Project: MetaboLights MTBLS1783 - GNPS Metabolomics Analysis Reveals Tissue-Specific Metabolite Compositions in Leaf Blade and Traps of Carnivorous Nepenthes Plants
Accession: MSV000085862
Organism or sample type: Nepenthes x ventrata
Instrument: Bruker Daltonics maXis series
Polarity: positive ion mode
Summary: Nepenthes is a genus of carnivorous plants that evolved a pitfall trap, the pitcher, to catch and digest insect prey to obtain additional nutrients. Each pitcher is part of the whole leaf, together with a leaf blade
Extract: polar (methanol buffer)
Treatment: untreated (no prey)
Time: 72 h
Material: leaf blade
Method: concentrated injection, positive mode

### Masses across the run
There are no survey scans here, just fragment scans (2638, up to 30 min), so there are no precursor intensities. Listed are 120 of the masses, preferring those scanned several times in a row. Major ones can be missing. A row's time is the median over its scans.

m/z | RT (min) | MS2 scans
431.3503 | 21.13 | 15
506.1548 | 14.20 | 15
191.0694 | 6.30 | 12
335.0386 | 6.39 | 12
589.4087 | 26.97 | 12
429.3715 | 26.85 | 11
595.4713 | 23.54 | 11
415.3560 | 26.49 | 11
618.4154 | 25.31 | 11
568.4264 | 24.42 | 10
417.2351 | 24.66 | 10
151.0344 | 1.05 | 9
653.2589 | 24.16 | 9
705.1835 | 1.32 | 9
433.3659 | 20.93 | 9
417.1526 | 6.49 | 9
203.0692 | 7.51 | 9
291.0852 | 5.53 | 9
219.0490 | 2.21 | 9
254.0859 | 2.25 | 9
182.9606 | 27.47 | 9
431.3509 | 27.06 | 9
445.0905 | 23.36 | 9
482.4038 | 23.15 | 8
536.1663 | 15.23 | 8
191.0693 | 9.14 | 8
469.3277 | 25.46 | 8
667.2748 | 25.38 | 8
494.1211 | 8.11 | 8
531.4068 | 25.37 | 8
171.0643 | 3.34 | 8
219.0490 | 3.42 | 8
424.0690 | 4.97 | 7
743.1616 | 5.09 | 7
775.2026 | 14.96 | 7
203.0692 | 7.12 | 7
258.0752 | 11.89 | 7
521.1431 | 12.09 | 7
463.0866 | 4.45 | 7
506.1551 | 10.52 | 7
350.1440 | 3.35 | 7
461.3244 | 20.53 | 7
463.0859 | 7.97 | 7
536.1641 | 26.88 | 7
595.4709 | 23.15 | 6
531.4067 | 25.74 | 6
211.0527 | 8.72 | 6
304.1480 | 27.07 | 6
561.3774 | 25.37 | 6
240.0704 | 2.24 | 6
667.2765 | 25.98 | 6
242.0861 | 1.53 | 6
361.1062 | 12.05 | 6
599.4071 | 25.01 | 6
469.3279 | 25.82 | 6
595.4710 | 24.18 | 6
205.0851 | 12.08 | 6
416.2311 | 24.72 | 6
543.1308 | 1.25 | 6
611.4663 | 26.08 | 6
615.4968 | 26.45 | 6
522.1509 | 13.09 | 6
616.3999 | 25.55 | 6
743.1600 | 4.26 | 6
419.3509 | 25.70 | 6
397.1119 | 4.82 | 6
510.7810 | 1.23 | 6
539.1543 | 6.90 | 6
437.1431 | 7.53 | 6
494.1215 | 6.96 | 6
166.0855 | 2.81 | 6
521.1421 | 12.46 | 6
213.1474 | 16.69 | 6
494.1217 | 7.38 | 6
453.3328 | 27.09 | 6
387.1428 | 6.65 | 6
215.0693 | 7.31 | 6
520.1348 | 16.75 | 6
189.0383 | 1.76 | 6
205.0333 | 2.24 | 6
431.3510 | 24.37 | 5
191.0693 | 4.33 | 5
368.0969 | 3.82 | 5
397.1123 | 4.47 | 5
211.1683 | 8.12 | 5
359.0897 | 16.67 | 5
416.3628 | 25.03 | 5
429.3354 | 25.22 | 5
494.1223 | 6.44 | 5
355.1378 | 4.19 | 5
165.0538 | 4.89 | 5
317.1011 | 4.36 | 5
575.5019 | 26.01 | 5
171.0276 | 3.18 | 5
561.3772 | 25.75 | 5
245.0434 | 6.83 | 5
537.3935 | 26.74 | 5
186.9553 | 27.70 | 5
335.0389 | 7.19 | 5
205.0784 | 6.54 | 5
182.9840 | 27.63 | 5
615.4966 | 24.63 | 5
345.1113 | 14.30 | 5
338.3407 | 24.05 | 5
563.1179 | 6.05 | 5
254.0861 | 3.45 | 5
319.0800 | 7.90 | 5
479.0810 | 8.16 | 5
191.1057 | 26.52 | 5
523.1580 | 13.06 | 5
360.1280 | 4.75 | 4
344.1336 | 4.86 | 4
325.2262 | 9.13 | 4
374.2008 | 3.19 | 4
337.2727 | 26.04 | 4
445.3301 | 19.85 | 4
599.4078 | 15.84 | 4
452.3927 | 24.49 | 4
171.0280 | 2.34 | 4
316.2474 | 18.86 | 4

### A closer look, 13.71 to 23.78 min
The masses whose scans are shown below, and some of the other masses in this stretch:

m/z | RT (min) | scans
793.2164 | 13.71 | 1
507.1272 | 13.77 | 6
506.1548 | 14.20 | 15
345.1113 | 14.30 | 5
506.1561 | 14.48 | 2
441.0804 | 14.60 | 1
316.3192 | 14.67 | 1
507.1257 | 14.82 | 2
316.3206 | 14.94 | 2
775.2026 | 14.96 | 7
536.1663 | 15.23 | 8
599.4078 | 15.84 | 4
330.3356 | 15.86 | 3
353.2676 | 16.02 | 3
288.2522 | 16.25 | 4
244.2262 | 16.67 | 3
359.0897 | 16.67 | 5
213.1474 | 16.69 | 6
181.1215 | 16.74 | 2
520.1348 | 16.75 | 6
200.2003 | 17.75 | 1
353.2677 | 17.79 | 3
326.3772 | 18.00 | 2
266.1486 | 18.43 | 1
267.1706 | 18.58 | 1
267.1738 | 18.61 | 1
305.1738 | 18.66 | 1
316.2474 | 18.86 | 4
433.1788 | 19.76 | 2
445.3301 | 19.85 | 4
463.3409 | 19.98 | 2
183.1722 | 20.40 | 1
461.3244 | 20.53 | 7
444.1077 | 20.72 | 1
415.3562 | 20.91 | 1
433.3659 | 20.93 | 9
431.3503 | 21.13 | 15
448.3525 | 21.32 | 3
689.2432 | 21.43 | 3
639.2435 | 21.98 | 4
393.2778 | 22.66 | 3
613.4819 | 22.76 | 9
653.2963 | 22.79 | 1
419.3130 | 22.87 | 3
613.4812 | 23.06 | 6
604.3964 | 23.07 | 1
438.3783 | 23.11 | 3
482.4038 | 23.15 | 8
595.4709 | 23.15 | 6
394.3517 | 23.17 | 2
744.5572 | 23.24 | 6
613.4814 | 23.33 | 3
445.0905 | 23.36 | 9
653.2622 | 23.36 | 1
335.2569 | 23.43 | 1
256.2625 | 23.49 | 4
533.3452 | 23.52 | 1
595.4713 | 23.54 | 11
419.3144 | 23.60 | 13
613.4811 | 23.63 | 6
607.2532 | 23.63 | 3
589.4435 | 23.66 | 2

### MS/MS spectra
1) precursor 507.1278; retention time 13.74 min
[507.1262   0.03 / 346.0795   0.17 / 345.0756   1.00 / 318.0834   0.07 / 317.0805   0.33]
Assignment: Formula candidates: C25H25ClN2NaO6+ 0.10. Neutral losses: C6H10O5 to 345.0756.

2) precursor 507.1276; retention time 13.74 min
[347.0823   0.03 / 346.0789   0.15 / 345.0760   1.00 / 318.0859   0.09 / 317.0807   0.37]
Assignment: Formula candidates: C25H25ClN2NaO6+ 0.10. Neutral losses: C6H10O5 to 345.0760.

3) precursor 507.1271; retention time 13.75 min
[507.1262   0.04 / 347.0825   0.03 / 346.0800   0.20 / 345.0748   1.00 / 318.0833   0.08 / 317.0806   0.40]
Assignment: Formula candidates: C25H25ClN2NaO6+ 0.10. Neutral losses: C6H10O5 to 345.0748.

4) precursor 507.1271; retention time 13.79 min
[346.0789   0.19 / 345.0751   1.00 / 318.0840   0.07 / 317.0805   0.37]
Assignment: Neutral losses: C6H10O5 to 345.0751.

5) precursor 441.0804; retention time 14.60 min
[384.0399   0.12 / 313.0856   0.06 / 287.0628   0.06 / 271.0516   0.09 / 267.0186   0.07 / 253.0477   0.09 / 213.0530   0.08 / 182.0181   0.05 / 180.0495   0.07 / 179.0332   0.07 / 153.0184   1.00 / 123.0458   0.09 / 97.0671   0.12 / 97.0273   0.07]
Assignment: Tentative composition C22H17O10+. Likely class: Flavonoids.
Peak assignments:
97.0273 = C5H5O2+
153.0184 = C7H5O4+
179.0332 = C9H7O4+
213.0530 = C13H9O3+
253.0477 = C15H9O4+

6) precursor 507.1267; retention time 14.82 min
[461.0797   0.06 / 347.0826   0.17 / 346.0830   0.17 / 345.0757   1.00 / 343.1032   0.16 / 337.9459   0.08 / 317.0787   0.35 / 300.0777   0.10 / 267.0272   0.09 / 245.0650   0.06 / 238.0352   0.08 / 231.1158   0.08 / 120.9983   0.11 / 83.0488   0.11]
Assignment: Neutral losses: C6H10O5 to 345.0757. Fragments with one fitting formula: 83.0488 C5H7O+.

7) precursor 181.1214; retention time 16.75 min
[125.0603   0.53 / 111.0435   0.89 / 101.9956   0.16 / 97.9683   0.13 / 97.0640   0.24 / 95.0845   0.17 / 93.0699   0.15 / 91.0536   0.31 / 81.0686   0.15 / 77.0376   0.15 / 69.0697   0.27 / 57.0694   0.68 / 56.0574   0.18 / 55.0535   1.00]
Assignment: The ion is C11H17O2+.
Peak assignments:
55.0535 = C4H7+
57.0694 = C4H9+
69.0697 = C5H9+
77.0376 = C6H5+
91.0536 = C7H7+ loss of C4H10O2
93.0699 = C7H9+ loss of C4H8O2
95.0845 = C7H11+ loss of C4H6O2
97.0640 = C6H9O+ loss of C5H8O
111.0435 = C6H7O2+ loss of C5H10
Candidates, with the chance of each:
Dihydroactinidiolide, CC1(C)CCCC2(C)OC(=O)C=C12 as [M+H]+: 0.05
3-hexylidene-4-hydroxy-5-methyloxolan-2-one, CCCCCC=C1C(=O)OC(C)C1O as [M+H-H2O]+: 0.05
4-deoxy-11-methylphomapyrone C, CCc1ccc(C(C)CC)oc1=O as [M+H]+: 0.05
none of these: 0.85

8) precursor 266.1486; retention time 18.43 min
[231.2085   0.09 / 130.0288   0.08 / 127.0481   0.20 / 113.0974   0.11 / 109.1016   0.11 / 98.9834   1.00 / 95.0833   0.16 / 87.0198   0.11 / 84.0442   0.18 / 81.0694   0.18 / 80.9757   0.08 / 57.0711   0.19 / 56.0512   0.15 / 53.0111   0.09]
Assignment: Fragments with one fitting formula: 84.0442 C4H6NO+, 81.0694 C6H9+.

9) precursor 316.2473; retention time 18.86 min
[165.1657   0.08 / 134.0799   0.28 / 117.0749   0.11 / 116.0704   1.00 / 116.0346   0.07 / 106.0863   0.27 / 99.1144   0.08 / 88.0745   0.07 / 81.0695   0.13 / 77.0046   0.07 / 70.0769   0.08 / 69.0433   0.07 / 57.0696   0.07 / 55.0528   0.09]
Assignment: The ion is C17H34NO4+. Likely class: Fatty Acyls.
Peak assignments:
57.0696 = C4H9+
81.0695 = C6H9+
88.0745 = C4H10NO+
106.0863 = C4H12NO2+
116.0346 = C4H6NO3+
116.0704 = C5H10NO2+
134.0799 = C5H12NO3+

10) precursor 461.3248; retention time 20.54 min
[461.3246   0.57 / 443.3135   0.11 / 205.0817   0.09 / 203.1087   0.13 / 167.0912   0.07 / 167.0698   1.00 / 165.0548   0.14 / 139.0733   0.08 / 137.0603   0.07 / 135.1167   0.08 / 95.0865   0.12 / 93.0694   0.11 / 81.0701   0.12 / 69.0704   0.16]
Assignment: The ion is C28H45O5+.
Peak assignments:
69.0704 = C5H9+
81.0701 = C6H9+
93.0694 = C7H9+
135.1167 = C10H15+
165.0548 = C9H9O3+
167.0698 = C9H11O3+
167.0912 = C6H15O5+
443.3135 = C28H43O4+ loss of H2O
461.3246 = C28H45O5+ (precursor)

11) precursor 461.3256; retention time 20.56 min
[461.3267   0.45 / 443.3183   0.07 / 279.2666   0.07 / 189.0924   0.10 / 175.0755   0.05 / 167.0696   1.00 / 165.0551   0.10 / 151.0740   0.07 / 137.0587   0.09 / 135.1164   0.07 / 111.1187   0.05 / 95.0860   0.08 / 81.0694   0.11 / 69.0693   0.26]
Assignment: The ion is C28H45O5+.
Peak assignments:
69.0693 = C5H9+
81.0694 = C6H9+
95.0860 = C7H11+
135.1164 = C10H15+
137.0587 = C8H9O2+
151.0740 = C9H11O2+
167.0696 = C9H11O3+
175.0755 = C11H11O2+
279.2666 = C19H35O+
461.3267 = C28H45O5+ (precursor)

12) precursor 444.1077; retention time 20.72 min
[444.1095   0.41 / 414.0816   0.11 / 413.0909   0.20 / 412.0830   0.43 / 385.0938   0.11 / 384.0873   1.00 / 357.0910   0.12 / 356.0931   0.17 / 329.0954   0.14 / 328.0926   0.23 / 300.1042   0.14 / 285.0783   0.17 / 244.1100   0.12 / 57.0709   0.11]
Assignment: Neutral losses: CH4O to 412.0830, C2H4O2 to 384.0873.

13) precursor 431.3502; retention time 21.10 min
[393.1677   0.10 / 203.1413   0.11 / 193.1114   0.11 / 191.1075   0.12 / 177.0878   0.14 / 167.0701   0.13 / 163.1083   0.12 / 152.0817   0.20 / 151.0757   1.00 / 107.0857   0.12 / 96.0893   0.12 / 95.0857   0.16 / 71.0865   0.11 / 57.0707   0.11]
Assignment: The ion is C28H47O3+.
Peak assignments:
95.0857 = C7H11+
107.0857 = C8H11+
151.0757 = C9H11O2+
167.0701 = C9H11O3+

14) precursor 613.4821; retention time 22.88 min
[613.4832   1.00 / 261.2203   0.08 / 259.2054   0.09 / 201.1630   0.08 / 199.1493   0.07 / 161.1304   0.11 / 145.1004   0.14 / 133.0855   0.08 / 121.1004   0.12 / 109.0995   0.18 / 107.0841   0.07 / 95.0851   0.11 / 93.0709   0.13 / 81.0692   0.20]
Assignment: Tentative composition C39H65O5+.
Peak assignments:
81.0692 = C6H9+
95.0851 = C7H11+
121.1004 = C9H13+
145.1004 = C11H13+
201.1630 = C15H21+
259.2054 = C18H27O+
261.2203 = C18H29O+
613.4832 = C39H65O5+ (precursor)

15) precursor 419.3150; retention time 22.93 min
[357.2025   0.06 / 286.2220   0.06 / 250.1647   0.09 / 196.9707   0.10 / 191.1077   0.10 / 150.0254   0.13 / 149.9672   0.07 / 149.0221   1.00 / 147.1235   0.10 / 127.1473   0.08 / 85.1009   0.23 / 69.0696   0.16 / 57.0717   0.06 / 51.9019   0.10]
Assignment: The ion is C26H43O4+. Likely class: Benzene and substituted derivatives.
Peak assignments:
69.0696 = C5H9+
85.1009 = C6H13+
127.1473 = C9H19+
149.0221 = C8H5O3+
Candidates for C26H42O4 [M+H]+, with the chance of each:
Diisononyl phthalate, CC(C)CCCCCCOC(=O)c1ccccc1C(=O)OCCCCCCC(C)C: 0.13
none of these: 0.87

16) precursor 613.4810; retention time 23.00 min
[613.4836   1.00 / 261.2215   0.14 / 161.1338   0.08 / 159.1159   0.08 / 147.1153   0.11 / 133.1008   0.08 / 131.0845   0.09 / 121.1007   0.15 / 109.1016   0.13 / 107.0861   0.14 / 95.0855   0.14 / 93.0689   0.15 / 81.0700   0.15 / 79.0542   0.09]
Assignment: Ion C39H65O5+, likely [M+H]+ of C39H64O5; structure open. Likely class: Glycerolipids.
Peak assignments:
79.0542 = C6H7+
81.0700 = C6H9+
93.0689 = C7H9+
95.0855 = C7H11+
107.0861 = C8H11+
109.1016 = C8H13+
121.1007 = C9H13+
131.0845 = C10H11+
133.1008 = C10H13+
159.1159 = C12H15+
613.4836 = C39H65O5+ (precursor)

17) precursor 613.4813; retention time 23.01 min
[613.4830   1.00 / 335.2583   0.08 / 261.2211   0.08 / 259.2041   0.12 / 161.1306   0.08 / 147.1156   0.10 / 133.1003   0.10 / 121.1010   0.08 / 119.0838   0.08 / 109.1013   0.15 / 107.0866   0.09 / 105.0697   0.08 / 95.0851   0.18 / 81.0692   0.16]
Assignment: Ion C39H65O5+, likely [M+H]+ of C39H64O5; structure open. Likely class: Glycerolipids.
Peak assignments:
81.0692 = C6H9+
95.0851 = C7H11+
105.0697 = C8H9+
109.1013 = C8H13+
121.1010 = C9H13+
133.1003 = C10H13+
147.1156 = C11H15+
259.2041 = C18H27O+
261.2211 = C18H29O+
613.4830 = C39H65O5+ (precursor)

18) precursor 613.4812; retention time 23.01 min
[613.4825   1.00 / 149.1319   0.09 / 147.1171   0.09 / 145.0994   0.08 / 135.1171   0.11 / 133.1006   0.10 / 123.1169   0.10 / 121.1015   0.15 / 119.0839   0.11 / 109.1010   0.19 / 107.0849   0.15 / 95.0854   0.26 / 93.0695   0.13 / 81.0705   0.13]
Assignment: Ion C39H65O5+, likely [M+H]+ of C39H64O5; structure open. Likely class: Glycerolipids.
Peak assignments:
81.0705 = C6H9+
93.0695 = C7H9+
95.0854 = C7H11+
107.0849 = C8H11+
109.1010 = C8H13+
121.1015 = C9H13+
123.1169 = C9H15+
133.1006 = C10H13+
135.1171 = C10H15+
147.1171 = C11H15+
149.1319 = C11H17+
613.4825 = C39H65O5+ (precursor)

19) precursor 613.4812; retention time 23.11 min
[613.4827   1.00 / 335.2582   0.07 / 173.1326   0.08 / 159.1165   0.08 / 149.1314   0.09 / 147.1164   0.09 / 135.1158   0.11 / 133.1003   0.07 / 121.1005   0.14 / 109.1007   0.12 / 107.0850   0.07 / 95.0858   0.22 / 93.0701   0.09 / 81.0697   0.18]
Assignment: Ion C39H65O5+, likely [M+H]+ of C39H64O5; structure open. Likely class: Glycerolipids.
Peak assignments:
81.0697 = C6H9+
93.0701 = C7H9+
95.0858 = C7H11+
107.0850 = C8H11+
109.1007 = C8H13+
121.1005 = C9H13+
133.1003 = C10H13+
135.1158 = C10H15+
147.1164 = C11H15+
149.1314 = C11H17+
159.1165 = C12H15+
173.1326 = C13H17+
613.4827 = C39H65O5+ (precursor)

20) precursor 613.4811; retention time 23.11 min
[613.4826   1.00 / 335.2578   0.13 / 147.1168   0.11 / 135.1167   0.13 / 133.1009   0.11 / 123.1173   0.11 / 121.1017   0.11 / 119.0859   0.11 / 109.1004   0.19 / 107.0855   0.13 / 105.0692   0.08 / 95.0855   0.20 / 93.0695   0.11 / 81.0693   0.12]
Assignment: Ion C39H65O5+, likely [M+H]+ of C39H64O5; structure open. Likely class: Glycerolipids.
Peak assignments:
81.0693 = C6H9+
93.0695 = C7H9+
95.0855 = C7H11+
105.0692 = C8H9+
107.0855 = C8H11+
109.1004 = C8H13+
119.0859 = C9H11+
121.1017 = C9H13+
123.1173 = C9H15+
133.1009 = C10H13+
135.1167 = C10H15+
147.1168 = C11H15+
335.2578 = C21H35O3+
613.4826 = C39H65O5+ (precursor)

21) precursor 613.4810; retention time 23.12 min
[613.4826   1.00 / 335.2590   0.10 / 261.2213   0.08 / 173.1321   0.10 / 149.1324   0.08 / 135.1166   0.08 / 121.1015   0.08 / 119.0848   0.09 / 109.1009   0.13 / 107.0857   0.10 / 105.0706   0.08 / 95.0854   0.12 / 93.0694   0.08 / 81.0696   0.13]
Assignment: Ion C39H65O5+, likely [M+H]+ of C39H64O5; structure open. Likely class: Glycerolipids.
Peak assignments:
81.0696 = C6H9+
93.0694 = C7H9+
95.0854 = C7H11+
107.0857 = C8H11+
109.1009 = C8H13+
119.0848 = C9H11+
121.1015 = C9H13+
135.1166 = C10H15+
149.1324 = C11H17+
173.1321 = C13H17+
261.2213 = C18H29O+
613.4826 = C39H65O5+ (precursor)

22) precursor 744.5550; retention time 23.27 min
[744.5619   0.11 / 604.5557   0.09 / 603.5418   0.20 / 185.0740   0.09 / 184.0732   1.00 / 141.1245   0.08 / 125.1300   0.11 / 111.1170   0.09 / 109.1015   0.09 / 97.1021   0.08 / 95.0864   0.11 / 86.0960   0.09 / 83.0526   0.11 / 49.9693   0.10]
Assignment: Fragments with one fitting formula: 111.1170 C8H15+, 86.0960 C5H12N+.

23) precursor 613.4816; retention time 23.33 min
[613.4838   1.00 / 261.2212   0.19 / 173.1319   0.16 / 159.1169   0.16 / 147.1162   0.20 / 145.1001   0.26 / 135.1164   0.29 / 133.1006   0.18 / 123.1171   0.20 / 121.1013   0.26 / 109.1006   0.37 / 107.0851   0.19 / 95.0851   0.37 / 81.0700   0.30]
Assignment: The ion is C39H65O5+. Likely class: Glycerolipids.
Peak assignments:
81.0700 = C6H9+
95.0851 = C7H11+
107.0851 = C8H11+
109.1006 = C8H13+
121.1013 = C9H13+
123.1171 = C9H15+
133.1006 = C10H13+
135.1164 = C10H15+
145.1001 = C11H13+
147.1162 = C11H15+
159.1169 = C12H15+
173.1319 = C13H17+
261.2212 = C18H29O+
613.4838 = C39H65O5+ (precursor)

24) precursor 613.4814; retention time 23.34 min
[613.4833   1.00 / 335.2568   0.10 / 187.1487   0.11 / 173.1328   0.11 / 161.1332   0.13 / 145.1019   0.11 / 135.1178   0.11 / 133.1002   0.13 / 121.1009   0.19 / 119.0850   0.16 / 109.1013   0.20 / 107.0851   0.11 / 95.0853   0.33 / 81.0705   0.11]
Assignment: The ion is C39H65O5+. Likely class: Glycerolipids.
Peak assignments:
81.0705 = C6H9+
95.0853 = C7H11+
107.0851 = C8H11+
109.1013 = C8H13+
119.0850 = C9H11+
121.1009 = C9H13+
133.1002 = C10H13+
173.1328 = C13H17+
335.2568 = C21H35O3+
613.4833 = C39H65O5+ (precursor)

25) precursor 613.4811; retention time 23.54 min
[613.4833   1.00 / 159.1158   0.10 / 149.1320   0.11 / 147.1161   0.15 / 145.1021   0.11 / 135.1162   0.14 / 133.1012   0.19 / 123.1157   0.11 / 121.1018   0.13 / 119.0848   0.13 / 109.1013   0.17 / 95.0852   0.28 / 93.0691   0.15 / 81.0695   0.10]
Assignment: The ion is C39H65O5+. Likely class: Glycerolipids.
Peak assignments:
81.0695 = C6H9+
93.0691 = C7H9+
95.0852 = C7H11+
109.1013 = C8H13+
119.0848 = C9H11+
123.1157 = C9H15+
133.1012 = C10H13+
135.1162 = C10H15+
147.1161 = C11H15+
149.1320 = C11H17+
159.1158 = C12H15+
613.4833 = C39H65O5+ (precursor)

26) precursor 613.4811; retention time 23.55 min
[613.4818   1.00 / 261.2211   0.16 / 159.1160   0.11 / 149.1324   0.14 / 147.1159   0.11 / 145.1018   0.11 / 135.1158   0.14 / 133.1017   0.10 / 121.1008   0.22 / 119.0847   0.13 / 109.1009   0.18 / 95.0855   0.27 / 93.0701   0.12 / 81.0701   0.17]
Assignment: The ion is C39H65O5+. Likely class: Glycerolipids.
Peak assignments:
81.0701 = C6H9+
93.0701 = C7H9+
95.0855 = C7H11+
109.1009 = C8H13+
119.0847 = C9H11+
121.1008 = C9H13+
135.1158 = C10H15+
147.1159 = C11H15+
149.1324 = C11H17+
159.1160 = C12H15+
261.2211 = C18H29O+
613.4818 = C39H65O5+ (precursor)

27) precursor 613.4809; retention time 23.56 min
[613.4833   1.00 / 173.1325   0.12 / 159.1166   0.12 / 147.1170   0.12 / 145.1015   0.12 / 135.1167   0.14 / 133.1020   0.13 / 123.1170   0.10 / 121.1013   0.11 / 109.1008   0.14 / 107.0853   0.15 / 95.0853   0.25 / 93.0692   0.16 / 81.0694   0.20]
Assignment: The ion is C39H65O5+. Likely class: Glycerolipids.
Peak assignments:
81.0694 = C6H9+
93.0692 = C7H9+
95.0853 = C7H11+
107.0853 = C8H11+
109.1008 = C8H13+
121.1013 = C9H13+
123.1170 = C9H15+
135.1167 = C10H15+
145.1015 = C11H13+
147.1170 = C11H15+
159.1166 = C12H15+
173.1325 = C13H17+
613.4833 = C39H65O5+ (precursor)

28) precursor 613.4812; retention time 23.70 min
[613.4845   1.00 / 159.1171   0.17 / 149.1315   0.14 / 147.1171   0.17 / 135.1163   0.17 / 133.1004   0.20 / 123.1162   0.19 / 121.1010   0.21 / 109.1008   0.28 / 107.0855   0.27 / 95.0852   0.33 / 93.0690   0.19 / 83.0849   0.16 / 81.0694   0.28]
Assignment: DG 36:6, C39H64O5, [M+H]+ (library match). Class: diacylglycerol.
Peak assignments:
81.0694 = C6H9+
83.0849 = C6H11+
93.0690 = C7H9+
95.0852 = C7H11+
107.0855 = C8H11+
109.1008 = C8H13+
121.1010 = C9H13+
123.1162 = C9H15+
133.1004 = C10H13+
135.1163 = C10H15+
147.1171 = C11H15+
149.1315 = C11H17+
159.1171 = C12H15+
613.4845 = C39H65O5+ (precursor)

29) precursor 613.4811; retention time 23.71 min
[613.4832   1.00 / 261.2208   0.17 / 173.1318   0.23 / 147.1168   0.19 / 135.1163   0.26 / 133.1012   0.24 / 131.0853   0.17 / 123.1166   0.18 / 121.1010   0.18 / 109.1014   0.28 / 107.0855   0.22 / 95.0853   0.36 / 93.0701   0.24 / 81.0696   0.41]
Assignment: Ion C39H65O5+, likely [M+H]+ of C39H64O5; structure open. Likely class: Glycerolipids.
Peak assignments:
81.0696 = C6H9+
93.0701 = C7H9+
95.0853 = C7H11+
107.0855 = C8H11+
109.1014 = C8H13+
121.1010 = C9H13+
123.1166 = C9H15+
131.0853 = C10H11+
133.1012 = C10H13+
135.1163 = C10H15+
147.1168 = C11H15+
173.1318 = C13H17+
261.2208 = C18H29O+
613.4832 = C39H65O5+ (precursor)

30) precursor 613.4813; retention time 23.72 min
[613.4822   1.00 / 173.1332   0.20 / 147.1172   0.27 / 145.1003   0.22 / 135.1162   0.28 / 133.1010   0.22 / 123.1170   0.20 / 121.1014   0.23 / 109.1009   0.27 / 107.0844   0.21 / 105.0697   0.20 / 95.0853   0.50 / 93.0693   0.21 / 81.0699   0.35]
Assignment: Ion C39H65O5+, likely [M+H]+ of C39H64O5; structure open. Likely class: Glycerolipids.
Peak assignments:
81.0699 = C6H9+
93.0693 = C7H9+
95.0853 = C7H11+
105.0697 = C8H9+
107.0844 = C8H11+
109.1009 = C8H13+
121.1014 = C9H13+
123.1170 = C9H15+
133.1010 = C10H13+
135.1162 = C10H15+
145.1003 = C11H13+
147.1172 = C11H15+
613.4822 = C39H65O5+ (precursor)

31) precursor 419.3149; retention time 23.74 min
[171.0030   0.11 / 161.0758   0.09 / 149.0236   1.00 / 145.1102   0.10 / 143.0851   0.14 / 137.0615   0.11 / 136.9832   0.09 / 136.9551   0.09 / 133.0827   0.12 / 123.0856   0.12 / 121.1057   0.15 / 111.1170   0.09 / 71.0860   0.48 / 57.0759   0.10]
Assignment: Ion C26H43O4+, likely [M+H]+ of C26H42O4; structure open. Likely class: Benzene and substituted derivatives.
Peak assignments:
71.0860 = C5H11+
111.1170 = C8H15+
143.0851 = C11H11+
149.0236 = C8H5O3+

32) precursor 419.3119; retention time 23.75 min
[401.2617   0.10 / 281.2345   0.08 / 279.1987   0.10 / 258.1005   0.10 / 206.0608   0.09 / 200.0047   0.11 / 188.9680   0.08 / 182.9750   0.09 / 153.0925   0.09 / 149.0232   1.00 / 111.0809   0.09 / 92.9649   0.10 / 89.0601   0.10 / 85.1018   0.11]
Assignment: Tentative composition C24H44NaO4+.

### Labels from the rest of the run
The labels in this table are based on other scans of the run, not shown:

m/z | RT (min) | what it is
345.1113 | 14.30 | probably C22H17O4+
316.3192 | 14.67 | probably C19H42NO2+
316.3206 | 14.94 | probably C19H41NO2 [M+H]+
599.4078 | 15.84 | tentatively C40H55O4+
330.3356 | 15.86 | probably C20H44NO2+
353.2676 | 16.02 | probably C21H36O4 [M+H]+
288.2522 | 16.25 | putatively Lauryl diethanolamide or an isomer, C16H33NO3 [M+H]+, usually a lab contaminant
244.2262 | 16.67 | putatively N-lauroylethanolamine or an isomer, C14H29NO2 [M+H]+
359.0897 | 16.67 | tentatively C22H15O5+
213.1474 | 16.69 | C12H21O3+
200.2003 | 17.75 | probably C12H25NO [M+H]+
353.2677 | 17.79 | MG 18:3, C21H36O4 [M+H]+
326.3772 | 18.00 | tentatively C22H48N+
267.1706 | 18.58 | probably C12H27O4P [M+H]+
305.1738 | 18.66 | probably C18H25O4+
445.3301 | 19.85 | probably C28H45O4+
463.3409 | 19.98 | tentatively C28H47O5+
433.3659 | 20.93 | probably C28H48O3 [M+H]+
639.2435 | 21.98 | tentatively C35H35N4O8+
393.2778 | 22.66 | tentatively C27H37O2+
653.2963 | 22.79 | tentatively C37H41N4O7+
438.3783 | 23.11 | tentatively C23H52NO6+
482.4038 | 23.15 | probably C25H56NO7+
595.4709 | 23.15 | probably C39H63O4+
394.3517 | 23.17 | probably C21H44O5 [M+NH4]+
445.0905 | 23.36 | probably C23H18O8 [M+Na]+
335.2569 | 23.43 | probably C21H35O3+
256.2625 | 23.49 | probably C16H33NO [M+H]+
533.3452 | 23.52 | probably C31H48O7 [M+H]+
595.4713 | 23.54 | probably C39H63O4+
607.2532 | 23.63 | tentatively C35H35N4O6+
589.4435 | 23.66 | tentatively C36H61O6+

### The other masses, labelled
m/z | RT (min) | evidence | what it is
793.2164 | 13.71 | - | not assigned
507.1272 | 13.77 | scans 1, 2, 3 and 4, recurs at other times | not assigned (perhaps background, or a peak's tail)
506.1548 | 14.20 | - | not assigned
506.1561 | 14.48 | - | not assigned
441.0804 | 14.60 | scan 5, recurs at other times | tentatively C22H17O10+ (perhaps background, or a peak's tail)
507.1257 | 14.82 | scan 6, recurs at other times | not assigned (perhaps background, or a peak's tail)
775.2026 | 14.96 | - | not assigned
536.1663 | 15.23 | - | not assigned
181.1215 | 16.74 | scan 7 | C11H17O2+
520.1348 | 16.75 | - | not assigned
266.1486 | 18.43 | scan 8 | not assigned
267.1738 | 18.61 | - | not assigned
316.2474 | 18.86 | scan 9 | C17H34NO4+
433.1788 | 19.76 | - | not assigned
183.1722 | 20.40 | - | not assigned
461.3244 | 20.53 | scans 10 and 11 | C28H45O5+
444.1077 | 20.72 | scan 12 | not assigned
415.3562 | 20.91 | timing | probably [M+H-H2O]+ of the molecule that gives 433.3659 (C28H48O3)
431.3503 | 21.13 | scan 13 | C28H47O3+
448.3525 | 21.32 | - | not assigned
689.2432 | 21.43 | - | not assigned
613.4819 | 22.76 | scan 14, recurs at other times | tentatively C39H65O5+ (perhaps background, or a peak's tail)
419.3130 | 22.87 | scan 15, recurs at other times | C26H43O4+ (perhaps background, or a peak's tail)
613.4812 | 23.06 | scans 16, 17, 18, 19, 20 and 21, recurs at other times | probably C39H64O5 [M+H]+ (perhaps background, or a peak's tail)
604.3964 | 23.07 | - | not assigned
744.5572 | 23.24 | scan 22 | not assigned
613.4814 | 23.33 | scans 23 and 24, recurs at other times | C39H65O5+ (perhaps background, or a peak's tail)
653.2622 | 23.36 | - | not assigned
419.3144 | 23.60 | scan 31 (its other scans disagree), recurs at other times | probably C26H42O4 [M+H]+ (perhaps background, or a peak's tail)
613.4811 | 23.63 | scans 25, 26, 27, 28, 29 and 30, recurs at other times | putatively DG 36:6, C39H64O5 [M+H]+ (perhaps background, or a peak's tail)

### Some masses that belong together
- At 20.93 min, 2 masses probably come from one molecule, C28H48O3: 433.3659 [M+H]+ and 415.3562 [M+H-H2O]+.